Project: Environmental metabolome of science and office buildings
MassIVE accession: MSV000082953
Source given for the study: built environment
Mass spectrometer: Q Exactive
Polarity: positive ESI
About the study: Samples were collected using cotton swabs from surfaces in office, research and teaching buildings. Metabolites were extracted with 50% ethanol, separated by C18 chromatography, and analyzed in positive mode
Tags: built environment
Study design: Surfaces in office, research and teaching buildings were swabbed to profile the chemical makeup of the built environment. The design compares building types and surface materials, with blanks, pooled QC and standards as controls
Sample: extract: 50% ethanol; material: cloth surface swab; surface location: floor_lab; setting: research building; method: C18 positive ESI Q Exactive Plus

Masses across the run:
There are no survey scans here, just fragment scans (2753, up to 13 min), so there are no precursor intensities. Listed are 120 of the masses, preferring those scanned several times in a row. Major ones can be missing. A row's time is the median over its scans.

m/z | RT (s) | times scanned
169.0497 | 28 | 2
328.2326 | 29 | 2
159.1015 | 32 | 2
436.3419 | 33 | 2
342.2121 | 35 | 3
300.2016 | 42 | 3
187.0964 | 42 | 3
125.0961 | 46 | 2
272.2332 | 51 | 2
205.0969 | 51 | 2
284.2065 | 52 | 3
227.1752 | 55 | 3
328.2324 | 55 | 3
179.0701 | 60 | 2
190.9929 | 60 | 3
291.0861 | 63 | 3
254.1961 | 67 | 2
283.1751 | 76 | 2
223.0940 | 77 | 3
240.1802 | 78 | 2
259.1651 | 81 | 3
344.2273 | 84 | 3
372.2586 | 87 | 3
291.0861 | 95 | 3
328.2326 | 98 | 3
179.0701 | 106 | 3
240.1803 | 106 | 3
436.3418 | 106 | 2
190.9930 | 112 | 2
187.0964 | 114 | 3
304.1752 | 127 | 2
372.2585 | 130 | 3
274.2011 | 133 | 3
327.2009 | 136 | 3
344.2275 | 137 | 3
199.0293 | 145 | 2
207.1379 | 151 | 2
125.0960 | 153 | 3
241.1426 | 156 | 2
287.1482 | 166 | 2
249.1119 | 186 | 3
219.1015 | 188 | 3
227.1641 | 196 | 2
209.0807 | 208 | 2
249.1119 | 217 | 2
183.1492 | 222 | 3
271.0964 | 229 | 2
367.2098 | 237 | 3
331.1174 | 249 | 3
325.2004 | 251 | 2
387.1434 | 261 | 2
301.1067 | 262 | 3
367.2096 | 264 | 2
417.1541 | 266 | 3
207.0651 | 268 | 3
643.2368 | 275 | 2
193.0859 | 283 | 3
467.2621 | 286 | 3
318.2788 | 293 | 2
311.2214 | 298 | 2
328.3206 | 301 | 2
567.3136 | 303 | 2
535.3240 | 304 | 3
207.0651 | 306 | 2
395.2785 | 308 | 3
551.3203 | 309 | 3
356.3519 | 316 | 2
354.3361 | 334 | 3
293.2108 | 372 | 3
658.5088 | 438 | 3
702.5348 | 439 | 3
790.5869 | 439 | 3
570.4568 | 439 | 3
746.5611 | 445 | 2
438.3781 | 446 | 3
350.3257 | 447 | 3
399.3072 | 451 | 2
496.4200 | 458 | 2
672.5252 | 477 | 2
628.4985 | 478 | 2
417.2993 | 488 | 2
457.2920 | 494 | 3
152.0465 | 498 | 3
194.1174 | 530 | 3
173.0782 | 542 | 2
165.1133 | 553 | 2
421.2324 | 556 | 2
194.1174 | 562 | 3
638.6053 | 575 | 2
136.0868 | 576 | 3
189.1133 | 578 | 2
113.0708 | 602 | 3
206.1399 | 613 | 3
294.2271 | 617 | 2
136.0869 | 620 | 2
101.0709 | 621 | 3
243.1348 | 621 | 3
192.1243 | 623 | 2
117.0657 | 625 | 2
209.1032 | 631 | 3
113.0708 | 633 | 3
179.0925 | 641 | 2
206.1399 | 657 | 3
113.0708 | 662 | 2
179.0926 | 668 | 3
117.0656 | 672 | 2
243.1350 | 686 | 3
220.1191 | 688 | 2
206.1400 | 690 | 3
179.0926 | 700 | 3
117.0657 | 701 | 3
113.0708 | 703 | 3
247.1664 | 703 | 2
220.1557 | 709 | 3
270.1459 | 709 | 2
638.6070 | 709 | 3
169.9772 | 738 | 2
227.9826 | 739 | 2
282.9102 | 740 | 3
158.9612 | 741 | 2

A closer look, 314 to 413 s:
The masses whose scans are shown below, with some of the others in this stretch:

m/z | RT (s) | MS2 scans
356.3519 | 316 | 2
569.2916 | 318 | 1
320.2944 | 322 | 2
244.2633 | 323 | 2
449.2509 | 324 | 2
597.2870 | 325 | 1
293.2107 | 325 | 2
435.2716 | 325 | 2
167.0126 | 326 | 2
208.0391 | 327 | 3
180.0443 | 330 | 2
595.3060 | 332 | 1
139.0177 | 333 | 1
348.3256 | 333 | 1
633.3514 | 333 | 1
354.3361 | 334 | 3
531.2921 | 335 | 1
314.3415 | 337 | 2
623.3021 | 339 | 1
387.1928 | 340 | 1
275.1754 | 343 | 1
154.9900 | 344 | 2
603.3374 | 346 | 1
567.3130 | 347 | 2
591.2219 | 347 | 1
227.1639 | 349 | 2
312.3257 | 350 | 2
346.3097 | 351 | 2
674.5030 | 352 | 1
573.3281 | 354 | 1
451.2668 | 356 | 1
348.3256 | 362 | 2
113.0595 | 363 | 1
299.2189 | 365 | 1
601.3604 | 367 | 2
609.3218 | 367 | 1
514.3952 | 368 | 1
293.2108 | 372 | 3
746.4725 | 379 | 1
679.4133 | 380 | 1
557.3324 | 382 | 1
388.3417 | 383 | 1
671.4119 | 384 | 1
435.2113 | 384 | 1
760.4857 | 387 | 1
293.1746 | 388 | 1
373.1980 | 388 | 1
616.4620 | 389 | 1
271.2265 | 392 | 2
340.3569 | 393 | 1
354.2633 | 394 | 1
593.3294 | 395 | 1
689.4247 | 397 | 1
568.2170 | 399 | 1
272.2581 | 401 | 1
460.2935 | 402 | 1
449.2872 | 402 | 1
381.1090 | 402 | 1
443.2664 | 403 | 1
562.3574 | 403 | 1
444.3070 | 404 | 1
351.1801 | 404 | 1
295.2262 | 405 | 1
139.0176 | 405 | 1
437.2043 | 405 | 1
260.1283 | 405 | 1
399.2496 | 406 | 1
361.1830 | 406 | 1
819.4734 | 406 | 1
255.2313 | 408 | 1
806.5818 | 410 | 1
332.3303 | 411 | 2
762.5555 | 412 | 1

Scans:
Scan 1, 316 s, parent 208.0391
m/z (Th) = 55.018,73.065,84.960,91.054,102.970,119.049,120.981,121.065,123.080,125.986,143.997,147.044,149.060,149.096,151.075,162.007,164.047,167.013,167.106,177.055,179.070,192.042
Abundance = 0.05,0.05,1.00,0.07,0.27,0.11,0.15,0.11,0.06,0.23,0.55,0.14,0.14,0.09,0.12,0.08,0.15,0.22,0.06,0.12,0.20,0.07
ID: Likely calcium adduct ion: CaC7H10N3O2+.

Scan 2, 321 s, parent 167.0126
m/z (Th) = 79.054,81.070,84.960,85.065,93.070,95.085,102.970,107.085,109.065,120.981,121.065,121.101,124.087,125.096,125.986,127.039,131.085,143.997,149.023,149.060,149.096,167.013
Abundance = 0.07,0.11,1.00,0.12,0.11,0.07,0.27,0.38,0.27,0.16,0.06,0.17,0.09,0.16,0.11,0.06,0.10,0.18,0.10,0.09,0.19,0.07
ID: Likely calcium adduct ion: CaC5H7N2O2+. A better scan would help confirm this.

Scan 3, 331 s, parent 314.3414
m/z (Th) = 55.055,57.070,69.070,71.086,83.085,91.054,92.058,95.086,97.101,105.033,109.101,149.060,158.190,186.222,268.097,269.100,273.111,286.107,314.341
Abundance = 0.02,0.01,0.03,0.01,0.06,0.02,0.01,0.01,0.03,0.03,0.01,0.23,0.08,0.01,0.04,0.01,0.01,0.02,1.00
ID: Best ion formula, uncertain: C20H44NO+. A better scan would help confirm this.

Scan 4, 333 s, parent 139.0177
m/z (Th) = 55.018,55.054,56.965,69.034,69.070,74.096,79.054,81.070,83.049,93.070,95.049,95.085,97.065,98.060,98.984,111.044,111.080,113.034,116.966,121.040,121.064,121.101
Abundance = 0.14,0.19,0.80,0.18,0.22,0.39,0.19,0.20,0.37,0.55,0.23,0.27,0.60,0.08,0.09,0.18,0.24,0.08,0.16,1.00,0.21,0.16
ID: By mass alone: 55.054 C4H7+. Formula: undetermined. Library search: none.

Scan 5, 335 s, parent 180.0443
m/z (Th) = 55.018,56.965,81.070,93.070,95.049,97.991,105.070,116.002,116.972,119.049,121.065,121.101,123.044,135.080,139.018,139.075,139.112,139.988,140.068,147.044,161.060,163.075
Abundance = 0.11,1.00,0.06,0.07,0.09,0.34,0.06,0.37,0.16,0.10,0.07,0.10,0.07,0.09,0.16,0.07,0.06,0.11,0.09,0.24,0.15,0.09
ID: By mass alone: 105.070 C8H9+, 55.018 C3H3O+. Formula: undetermined. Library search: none.

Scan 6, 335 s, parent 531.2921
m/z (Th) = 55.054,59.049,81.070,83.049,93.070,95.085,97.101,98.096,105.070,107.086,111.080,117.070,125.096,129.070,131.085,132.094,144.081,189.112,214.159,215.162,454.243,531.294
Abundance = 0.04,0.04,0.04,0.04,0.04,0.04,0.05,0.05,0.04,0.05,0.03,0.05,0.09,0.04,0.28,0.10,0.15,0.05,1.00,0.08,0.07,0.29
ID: By mass alone: 144.081 C10H10N+, 131.085 C10H11+, 125.096 C8H13O+. Formula: undetermined. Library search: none.

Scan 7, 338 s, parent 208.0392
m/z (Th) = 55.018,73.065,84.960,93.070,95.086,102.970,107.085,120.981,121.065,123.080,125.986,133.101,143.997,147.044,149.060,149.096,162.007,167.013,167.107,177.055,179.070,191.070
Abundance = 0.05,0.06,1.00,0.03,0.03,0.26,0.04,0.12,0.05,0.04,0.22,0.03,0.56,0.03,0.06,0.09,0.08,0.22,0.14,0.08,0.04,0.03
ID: Reads as inorganic or metal-containing ion. A better scan would help confirm this.

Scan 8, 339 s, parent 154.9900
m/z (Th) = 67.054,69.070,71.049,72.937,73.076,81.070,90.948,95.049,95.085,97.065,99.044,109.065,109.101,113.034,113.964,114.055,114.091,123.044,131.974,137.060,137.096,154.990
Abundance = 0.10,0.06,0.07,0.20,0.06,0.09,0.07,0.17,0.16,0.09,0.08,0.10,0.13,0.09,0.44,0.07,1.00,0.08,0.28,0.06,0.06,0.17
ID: Likely iron adduct ion: FeC4H7N2O+. A better scan would help confirm this.

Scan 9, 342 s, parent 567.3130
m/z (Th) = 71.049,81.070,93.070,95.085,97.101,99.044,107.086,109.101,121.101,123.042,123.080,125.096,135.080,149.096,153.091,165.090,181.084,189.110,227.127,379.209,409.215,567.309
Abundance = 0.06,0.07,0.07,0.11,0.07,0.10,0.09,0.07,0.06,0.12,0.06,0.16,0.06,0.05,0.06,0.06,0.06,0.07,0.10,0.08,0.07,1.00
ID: By mass alone: 149.096 C10H13O+, 135.080 C9H11O+, 125.096 C8H13O+, 123.080 C8H11O+, 121.101 C9H13+, 109.101 C8H13+, 107.086 C8H11+, 99.044 C5H7O2+, 97.101 C7H13+, 95.085 C7H11+, 93.070 C7H9+, 81.070 C6H9+, 71.049 C4H7O+. Formula: undetermined. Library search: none.

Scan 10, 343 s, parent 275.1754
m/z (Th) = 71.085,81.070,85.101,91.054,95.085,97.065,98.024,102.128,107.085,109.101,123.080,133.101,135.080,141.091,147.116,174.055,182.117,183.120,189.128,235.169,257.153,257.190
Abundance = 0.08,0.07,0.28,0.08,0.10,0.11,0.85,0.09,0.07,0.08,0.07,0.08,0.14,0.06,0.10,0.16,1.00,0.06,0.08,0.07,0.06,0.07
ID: Likely formula C16H22N2O2 ([M+H]+, ion C16H23N2O2+). Likely class: Benzene and substituted derivatives. A better scan would help confirm this.
Fragment ions: 71.085 C5H11+; 81.070 C6H9+; 85.101 C6H13+; 91.054 C7H7+; 95.085 C7H11+; 97.065 C6H9O+; 98.024 C4H4NO2+; 102.128 C6H16N+; 107.085 C8H11+; 109.101 C8H13+; 123.080 C8H11O+; 133.101 C10H13+; 135.080 C9H11O+; 141.091 C8H13O2+; 147.116 C11H15+; 174.055 C10H8NO2+; 182.117 C10H16NO2+; 189.128 C13H17O+; 235.169 C15H23O2+

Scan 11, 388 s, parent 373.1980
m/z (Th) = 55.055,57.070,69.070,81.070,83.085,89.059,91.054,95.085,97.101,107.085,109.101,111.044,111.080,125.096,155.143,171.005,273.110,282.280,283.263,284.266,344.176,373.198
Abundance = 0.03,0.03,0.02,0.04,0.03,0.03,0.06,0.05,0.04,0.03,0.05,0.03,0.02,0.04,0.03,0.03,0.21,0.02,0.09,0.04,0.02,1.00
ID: Likely formula C20H30O5 ([M+Na]+, ion C20H30NaO5+).
Fragment ions: 55.055 C4H7+; 57.070 C4H9+; 69.070 C5H9+; 81.070 C6H9+; 83.085 C6H11+; 91.054 C7H7+; 95.085 C7H11+; 97.101 C7H13+; 107.085 C8H11+; 109.101 C8H13+; 111.044 C6H7O2+; 111.080 C7H11O+; 125.096 C8H13O+; 155.143 C10H19O+; 273.110 C14H18NaO4+; 373.198 C20H30NaO5+ (precursor)

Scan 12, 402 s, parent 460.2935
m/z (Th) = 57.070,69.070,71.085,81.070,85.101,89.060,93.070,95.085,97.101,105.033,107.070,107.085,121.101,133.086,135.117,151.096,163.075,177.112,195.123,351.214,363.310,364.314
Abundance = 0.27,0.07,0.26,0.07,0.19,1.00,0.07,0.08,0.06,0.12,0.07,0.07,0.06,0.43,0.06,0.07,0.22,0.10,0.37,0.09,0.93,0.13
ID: [M+NH4]+ of C20H42O8S; a weak lead is CCCCCCCCCCCCOCCOCCOCCOCCOS(=O)(=O)O or something close to it.
Fragment ions: 57.070 C4H9+; 69.070 C5H9+; 71.085 C5H11+; 81.070 C6H9+; 85.101 C6H13+; 89.060 C4H9O2+; 93.070 C7H9+; 95.085 C7H11+; 97.101 C7H13+; 105.033 C7H5O+; 107.070 C4H11O3+; 107.085 C8H11+; 121.101 C9H13+; 133.086 C6H13O3+; 135.117 C10H15+; 151.096 C6H15O4+; 163.075 C10H11O2+; 177.112 C8H17O4+; 195.123 C8H19O5+; 363.310 C20H43O5+

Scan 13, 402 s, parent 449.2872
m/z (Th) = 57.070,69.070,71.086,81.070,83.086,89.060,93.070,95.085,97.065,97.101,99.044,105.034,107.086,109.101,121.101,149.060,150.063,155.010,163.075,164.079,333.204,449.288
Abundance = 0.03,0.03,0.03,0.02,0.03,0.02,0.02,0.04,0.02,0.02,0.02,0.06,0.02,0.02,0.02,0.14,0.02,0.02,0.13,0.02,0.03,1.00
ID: Best ion formula, uncertain: C24H42NaO6+.
Fragment ions: 57.070 C4H9+; 69.070 C5H9+; 71.086 C5H11+; 81.070 C6H9+; 83.086 C6H11+; 93.070 C7H9+; 95.085 C7H11+; 97.065 C6H9O+; 97.101 C7H13+; 99.044 C5H7O2+; 105.034 C7H5O+; 107.086 C8H11+; 109.101 C8H13+; 121.101 C9H13+; 149.060 C9H9O2+; 163.075 C10H11O2+; 333.204 C18H30NaO4+; 449.288 C24H42NaO6+ (precursor)

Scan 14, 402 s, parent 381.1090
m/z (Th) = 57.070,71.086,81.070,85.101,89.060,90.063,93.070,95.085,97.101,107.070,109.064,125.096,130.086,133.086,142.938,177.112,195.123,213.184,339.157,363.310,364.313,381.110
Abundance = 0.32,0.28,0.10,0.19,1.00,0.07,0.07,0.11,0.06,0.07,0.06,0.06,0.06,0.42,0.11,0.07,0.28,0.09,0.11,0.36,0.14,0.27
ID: By mass alone: 133.086 C6H13O3+, 130.086 C6H12NO2+, 125.096 C8H13O+, 109.064 C7H9O+, 107.070 C4H11O3+, 97.101 C7H13+, 95.085 C7H11+, 93.070 C7H9+, 89.060 C4H9O2+, 85.101 C6H13+, 81.070 C6H9+, 71.086 C5H11+, 57.070 C4H9+. Commonly read as 133.086 (polyethylene glycol unit), 89.060 (polyethylene glycol unit), though other structures fit. Formula: undetermined. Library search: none.

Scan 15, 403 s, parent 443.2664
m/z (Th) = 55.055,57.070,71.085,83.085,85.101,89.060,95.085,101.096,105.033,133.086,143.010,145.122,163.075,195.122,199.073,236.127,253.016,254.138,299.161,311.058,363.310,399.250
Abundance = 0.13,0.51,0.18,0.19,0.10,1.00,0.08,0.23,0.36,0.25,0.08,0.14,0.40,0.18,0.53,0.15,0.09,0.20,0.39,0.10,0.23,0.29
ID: Comes out with scan 12, and the two masses fit one molecule, C20H42O8S, as [M+NH4]+ there and [M+H]+ here. So this ion is probably C20H43O8S+.
Candidates for C20H42O8S [M+H]+, with the chance of each: 0.37 CCCCCCCCCCCCOCCOCCOCCOCCOS(=O)(=O)O; 0.63 something else
Fragment ions: 55.055 C4H7+; 57.070 C4H9+; 71.085 C5H11+; 83.085 C6H11+; 85.101 C6H13+; 89.060 C4H9O2+; 95.085 C7H11+; 101.096 C6H13O+; 105.033 C7H5O+; 133.086 C6H13O3+; 145.122 C8H17O2+; 163.075 C10H11O2+; 195.122 C8H19O5+; 363.310 C20H43O5+

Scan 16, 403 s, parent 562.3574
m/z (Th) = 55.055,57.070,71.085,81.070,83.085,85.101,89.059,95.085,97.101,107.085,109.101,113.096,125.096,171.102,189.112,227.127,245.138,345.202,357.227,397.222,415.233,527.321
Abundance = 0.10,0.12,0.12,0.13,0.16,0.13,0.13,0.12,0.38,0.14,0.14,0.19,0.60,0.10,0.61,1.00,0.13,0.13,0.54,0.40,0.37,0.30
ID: Best ion formula, uncertain: C28H52NO10+.
Fragment ions: 55.055 C4H7+; 57.070 C4H9+; 71.085 C5H11+; 81.070 C6H9+; 83.085 C6H11+; 85.101 C6H13+; 89.059 C4H9O2+; 95.085 C7H11+; 97.101 C7H13+; 107.085 C8H11+; 109.101 C8H13+; 113.096 C7H13O+; 125.096 C8H13O+; 171.102 C9H15O3+; 189.112 C9H17O4+; 227.127 C12H19O4+; 245.138 C12H21O5+; 357.227 C19H33O6+; 415.233 C21H35O8+; 527.321 C28H47O9+

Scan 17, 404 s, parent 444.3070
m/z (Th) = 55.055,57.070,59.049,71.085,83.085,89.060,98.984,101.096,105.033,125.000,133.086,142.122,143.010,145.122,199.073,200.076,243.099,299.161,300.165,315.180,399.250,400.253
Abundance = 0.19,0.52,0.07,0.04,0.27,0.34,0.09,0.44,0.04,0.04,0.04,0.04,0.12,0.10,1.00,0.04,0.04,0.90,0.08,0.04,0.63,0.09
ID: Likely formula C20H43O7P ([M+NH4]+, ion C20H47NO7P+).
Fragment ions: 55.055 C4H7+; 57.070 C4H9+; 59.049 C3H7O+; 83.085 C6H11+; 89.060 C4H9O2+; 98.984 H4O4P+; 101.096 C6H13O+; 105.033 C7H5O+; 125.000 C2H6O4P+; 133.086 C6H13O3+; 143.010 C2H8O5P+; 145.122 C8H17O2+; 199.073 C6H16O5P+; 299.161 C12H28O6P+; 399.250 C18H40O7P+

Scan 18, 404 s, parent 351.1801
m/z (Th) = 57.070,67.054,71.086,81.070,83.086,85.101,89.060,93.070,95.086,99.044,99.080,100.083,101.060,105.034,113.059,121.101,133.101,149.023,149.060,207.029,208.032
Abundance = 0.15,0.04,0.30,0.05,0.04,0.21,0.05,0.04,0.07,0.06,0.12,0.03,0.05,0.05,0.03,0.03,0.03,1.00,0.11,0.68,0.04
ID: Likely formula C19H26O6 ([M+H]+, ion C19H27O6+).
Fragment ions: 57.070 C4H9+; 71.086 C5H11+; 81.070 C6H9+; 83.086 C6H11+; 85.101 C6H13+; 89.060 C4H9O2+; 93.070 C7H9+; 95.086 C7H11+; 99.044 C5H7O2+; 99.080 C6H11O+; 101.060 C5H9O2+; 105.034 C7H5O+; 149.023 C8H5O3+; 149.060 C9H9O2+; 207.029 C10H7O5+

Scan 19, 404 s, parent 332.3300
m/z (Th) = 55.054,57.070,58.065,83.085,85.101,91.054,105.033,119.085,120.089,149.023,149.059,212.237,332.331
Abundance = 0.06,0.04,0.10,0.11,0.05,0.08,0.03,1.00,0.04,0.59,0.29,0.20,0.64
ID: Likely dodecyl-[(4-ethylphenyl)methyl]-dimethylazanium, CCCCCCCCCCCC[N+](C)(C)Cc1ccc(CC)cc1 or a close isomer (C23H42N, [M]+). Likely class: Benzene and substituted derivatives.
Fragment ions: 55.054 C4H7+; 58.065 C3H8N+; 83.085 C6H11+; 85.101 C6H13+; 91.054 C7H7+; 119.085 C9H11+; 212.237 C14H30N+; 332.331 C23H42N+ (precursor)

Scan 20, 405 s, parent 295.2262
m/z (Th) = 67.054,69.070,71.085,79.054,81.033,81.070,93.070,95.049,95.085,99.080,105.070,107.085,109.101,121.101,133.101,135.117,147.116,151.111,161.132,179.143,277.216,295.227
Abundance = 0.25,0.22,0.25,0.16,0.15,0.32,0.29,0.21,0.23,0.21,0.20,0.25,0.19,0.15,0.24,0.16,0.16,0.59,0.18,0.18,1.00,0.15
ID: Likely formula C18H30O3 ([M+H]+, ion C18H31O3+).
Fragment ions: 67.054 C5H7+; 69.070 C5H9+; 71.085 C5H11+; 79.054 C6H7+; 81.033 C5H5O+; 81.070 C6H9+; 93.070 C7H9+; 95.049 C6H7O+; 95.085 C7H11+; 99.080 C6H11O+; 105.070 C8H9+; 107.085 C8H11+; 109.101 C8H13+; 121.101 C9H13+; 133.101 C10H13+; 135.117 C10H15+; 147.116 C11H15+; 151.111 C10H15O+; 161.132 C12H17+; 179.143 C12H19O+; 277.216 C18H29O2+; 295.227 C18H31O3+ (precursor)

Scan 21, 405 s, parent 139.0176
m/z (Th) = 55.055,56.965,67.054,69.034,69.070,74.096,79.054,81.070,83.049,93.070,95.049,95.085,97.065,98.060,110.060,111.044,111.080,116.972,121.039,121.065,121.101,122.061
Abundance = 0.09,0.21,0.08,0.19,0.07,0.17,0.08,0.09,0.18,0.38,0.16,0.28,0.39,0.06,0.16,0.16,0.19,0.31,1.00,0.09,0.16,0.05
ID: By mass alone: 55.055 C4H7+. Formula: undetermined. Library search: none.

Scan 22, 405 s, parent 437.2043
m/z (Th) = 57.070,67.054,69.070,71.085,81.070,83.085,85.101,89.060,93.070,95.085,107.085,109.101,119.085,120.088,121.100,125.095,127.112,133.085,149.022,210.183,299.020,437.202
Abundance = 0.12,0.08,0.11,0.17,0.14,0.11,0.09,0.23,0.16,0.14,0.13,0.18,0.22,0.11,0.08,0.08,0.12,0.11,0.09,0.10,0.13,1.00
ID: By mass alone: 127.112 C8H15O+, 119.085 C9H11+, 109.101 C8H13+, 107.085 C8H11+, 95.085 C7H11+, 93.070 C7H9+, 89.060 C4H9O2+, 85.101 C6H13+, 83.085 C6H11+, 81.070 C6H9+, 71.085 C5H11+, 69.070 C5H9+, 67.054 C5H7+, 57.070 C4H9+. Commonly read as 89.060 (polyethylene glycol unit), though other structures fit. Formula: undetermined. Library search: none.

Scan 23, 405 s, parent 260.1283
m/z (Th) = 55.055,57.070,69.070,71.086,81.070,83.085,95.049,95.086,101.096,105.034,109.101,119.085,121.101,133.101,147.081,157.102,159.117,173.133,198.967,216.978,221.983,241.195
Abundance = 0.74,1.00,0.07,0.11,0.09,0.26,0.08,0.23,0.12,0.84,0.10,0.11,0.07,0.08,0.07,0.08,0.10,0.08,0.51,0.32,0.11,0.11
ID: Best ion formula, uncertain: C15H18NO3+.
Fragment ions: 55.055 C4H7+; 57.070 C4H9+; 69.070 C5H9+; 71.086 C5H11+; 81.070 C6H9+; 83.085 C6H11+; 95.049 C6H7O+; 95.086 C7H11+; 101.096 C6H13O+; 105.034 C7H5O+; 109.101 C8H13+; 119.085 C9H11+; 121.101 C9H13+; 133.101 C10H13+; 147.081 C10H11O+; 157.102 C12H13+; 159.117 C12H15+; 173.133 C13H17+

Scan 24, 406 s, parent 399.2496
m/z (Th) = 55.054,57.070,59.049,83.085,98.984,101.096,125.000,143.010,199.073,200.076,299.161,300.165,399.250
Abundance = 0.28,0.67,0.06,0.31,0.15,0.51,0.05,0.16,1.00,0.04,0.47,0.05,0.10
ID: Likely Tri(butoxyethyl)phosphate, CCCCOCCOP(=O)(OCCOCCCC)OCCOCCCC (C18H39O7P, [M+H]+). Likely class: Organic phosphoric acids and derivatives.
Candidates for C18H39O7P [M+H]+, with the chance of each: 0.80 Tri(butoxyethyl)phosphate, CCCCOCCOP(=O)(OCCOCCCC)OCCOCCCC; 0.20 something else
Fragment ions: 55.054 C4H7+; 57.070 C4H9+ from *CCCC; 59.049 C3H7O+; 83.085 C6H11+; 98.984 H4O4P+; 101.096 C6H13O+ from *CCOCCCC; 125.000 C2H6O4P+; 143.010 C2H8O5P+; 199.073 C6H16O5P+; 299.161 C12H28O6P+ from *OP(=O)(OCCOCCCC)OCCOCCCC; 399.250 C18H40O7P+ (precursor)

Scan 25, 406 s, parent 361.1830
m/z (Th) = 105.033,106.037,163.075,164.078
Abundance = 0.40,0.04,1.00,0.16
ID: Best ion formula, uncertain: C20H26NO5+. The selected precursor is its M+1 isotope peak.

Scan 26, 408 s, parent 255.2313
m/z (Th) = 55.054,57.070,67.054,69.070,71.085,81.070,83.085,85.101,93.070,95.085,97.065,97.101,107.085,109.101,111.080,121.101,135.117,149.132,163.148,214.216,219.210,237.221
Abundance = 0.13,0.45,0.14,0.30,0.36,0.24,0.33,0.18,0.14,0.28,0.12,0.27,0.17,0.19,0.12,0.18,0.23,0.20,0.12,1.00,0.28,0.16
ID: The ion is C16H31O2+.
Fragment ions: 55.054 C4H7+; 57.070 C4H9+; 67.054 C5H7+; 69.070 C5H9+; 71.085 C5H11+; 81.070 C6H9+; 83.085 C6H11+; 85.101 C6H13+; 93.070 C7H9+; 95.085 C7H11+; 97.065 C6H9O+; 97.101 C7H13+; 107.085 C8H11+; 109.101 C8H13+; 111.080 C7H11O+; 121.101 C9H13+; 135.117 C10H15+; 219.210 C16H27+; 237.221 C16H29O+

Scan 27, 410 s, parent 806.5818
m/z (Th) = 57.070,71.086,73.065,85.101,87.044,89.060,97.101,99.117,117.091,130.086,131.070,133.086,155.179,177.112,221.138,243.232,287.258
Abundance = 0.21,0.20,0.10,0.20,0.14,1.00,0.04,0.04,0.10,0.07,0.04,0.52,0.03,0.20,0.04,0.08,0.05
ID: [M+NH4]+ of C39H80O15; a weak lead is CCCCCCCCCCCOCCOCCOCCOCCOCCOCCOCCOCCOCCOCCOCCOCCOCCOCCO or something close to it. Likely class: Organooxygen compounds.
Candidates for C39H80O15 [M+NH4]+, with the chance of each: 0.38 CCCCCCCCCCCOCCOCCOCCOCCOCCOCCOCCOCCOCCOCCOCCOCCOCCOCCO; 0.62 something else
Fragment ions: 57.070 C4H9+; 71.086 C5H11+; 73.065 C4H9O+; 85.101 C6H13+; 87.044 C4H7O2+; 89.060 C4H9O2+; 97.101 C7H13+; 117.091 C6H13O2+; 131.070 C6H11O3+; 133.086 C6H13O3+; 177.112 C8H17O4+; 243.232 C15H31O2+; 287.258 C17H35O3+

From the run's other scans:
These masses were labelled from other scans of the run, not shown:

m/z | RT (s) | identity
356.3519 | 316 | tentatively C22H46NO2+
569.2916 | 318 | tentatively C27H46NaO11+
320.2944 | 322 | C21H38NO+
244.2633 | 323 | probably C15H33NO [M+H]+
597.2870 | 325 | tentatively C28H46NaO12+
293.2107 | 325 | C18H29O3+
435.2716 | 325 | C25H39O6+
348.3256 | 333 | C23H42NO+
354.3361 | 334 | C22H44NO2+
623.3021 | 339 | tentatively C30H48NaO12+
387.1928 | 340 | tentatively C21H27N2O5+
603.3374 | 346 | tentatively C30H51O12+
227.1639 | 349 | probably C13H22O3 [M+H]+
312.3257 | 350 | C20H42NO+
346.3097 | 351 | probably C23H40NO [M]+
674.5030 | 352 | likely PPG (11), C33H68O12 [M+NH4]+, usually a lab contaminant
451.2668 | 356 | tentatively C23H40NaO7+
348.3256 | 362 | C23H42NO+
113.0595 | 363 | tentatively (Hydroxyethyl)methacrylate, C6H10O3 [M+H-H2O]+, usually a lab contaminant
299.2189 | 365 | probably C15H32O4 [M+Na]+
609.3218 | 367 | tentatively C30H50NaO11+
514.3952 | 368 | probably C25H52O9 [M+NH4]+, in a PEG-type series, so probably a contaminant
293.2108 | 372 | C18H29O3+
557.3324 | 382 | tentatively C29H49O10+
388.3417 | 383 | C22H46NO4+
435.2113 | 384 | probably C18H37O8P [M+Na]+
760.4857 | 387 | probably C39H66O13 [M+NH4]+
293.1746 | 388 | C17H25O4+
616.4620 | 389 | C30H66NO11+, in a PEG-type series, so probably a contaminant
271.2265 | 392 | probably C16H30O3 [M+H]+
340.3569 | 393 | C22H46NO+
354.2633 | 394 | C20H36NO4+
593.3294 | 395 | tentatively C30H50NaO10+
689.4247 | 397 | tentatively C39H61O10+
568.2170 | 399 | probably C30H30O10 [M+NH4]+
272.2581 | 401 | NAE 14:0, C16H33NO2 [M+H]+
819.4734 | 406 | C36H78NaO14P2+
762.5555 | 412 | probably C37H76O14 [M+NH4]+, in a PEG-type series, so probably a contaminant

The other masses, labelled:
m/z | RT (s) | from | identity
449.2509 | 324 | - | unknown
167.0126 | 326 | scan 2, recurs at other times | probably a calcium adduct ion (perhaps background, or a peak's tail)
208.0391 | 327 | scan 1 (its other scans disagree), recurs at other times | probably a calcium adduct ion (perhaps background, or a peak's tail)
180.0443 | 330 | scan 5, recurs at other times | unknown (perhaps background, or a peak's tail)
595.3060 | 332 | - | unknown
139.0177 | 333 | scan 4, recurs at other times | unknown (perhaps background, or a peak's tail)
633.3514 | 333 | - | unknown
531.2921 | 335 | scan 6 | unknown
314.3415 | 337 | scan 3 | tentatively C20H44NO+
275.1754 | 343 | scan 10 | probably C16H22N2O2 [M+H]+
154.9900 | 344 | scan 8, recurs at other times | probably an iron adduct ion (perhaps background, or a peak's tail)
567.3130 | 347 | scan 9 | unknown
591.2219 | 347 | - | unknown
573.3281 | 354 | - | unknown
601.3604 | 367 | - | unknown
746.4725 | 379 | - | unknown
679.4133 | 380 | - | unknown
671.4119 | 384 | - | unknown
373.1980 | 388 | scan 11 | probably C20H30O5 [M+Na]+
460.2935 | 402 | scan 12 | tentatively CCCCCCCCCCCCOCCOCCOCCOCCOS(=O)(=O)O or an isomer, C20H42O8S [M+NH4]+, usually a lab contaminant
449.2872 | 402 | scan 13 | tentatively C24H42NaO6+
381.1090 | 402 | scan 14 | unknown
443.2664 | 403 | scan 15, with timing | probably [M+H]+ of the molecule that gives 460.2935 (tentatively CCCCCCCCCCCCOCCOCCOCCOCCOS(=O)(=O)O or an isomer), usually a lab contaminant
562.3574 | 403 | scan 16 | tentatively C28H52NO10+
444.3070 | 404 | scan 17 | probably C20H43O7P [M+NH4]+
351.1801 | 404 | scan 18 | probably C19H26O6 [M+H]+
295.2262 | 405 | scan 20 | probably C18H30O3 [M+H]+
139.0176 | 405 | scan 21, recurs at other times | unknown (perhaps background, or a peak's tail)
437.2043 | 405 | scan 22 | unknown
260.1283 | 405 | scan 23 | tentatively C15H18NO3+
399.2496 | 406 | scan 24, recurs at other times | likely Tri(butoxyethyl)phosphate, C18H39O7P [M+H]+, usually a lab contaminant (perhaps background, or a peak's tail)
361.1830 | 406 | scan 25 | perhaps an isotope peak of C20H26NO5+
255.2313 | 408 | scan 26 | C16H31O2+
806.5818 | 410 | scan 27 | tentatively CCCCCCCCCCCOCCOCCOCCOCCOCCOCCOCCOCCOCCOCCOCCOCCOCCOCCO or an isomer, C39H80O15 [M+NH4]+, usually a lab contaminant
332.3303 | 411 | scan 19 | likely dodecyl-[(4-ethylphenyl)methyl]-dimethylazanium or an isomer, C23H42N [M]+, usually a lab contaminant

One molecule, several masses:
- At 402 s, 2 masses probably come from one molecule, tentatively CCCCCCCCCCCCOCCOCCOCCOCCOS(=O)(=O)O or an isomer (C20H42O8S), usually a lab contaminant: 460.2935 [M+NH4]+ and 443.2664 [M+H]+.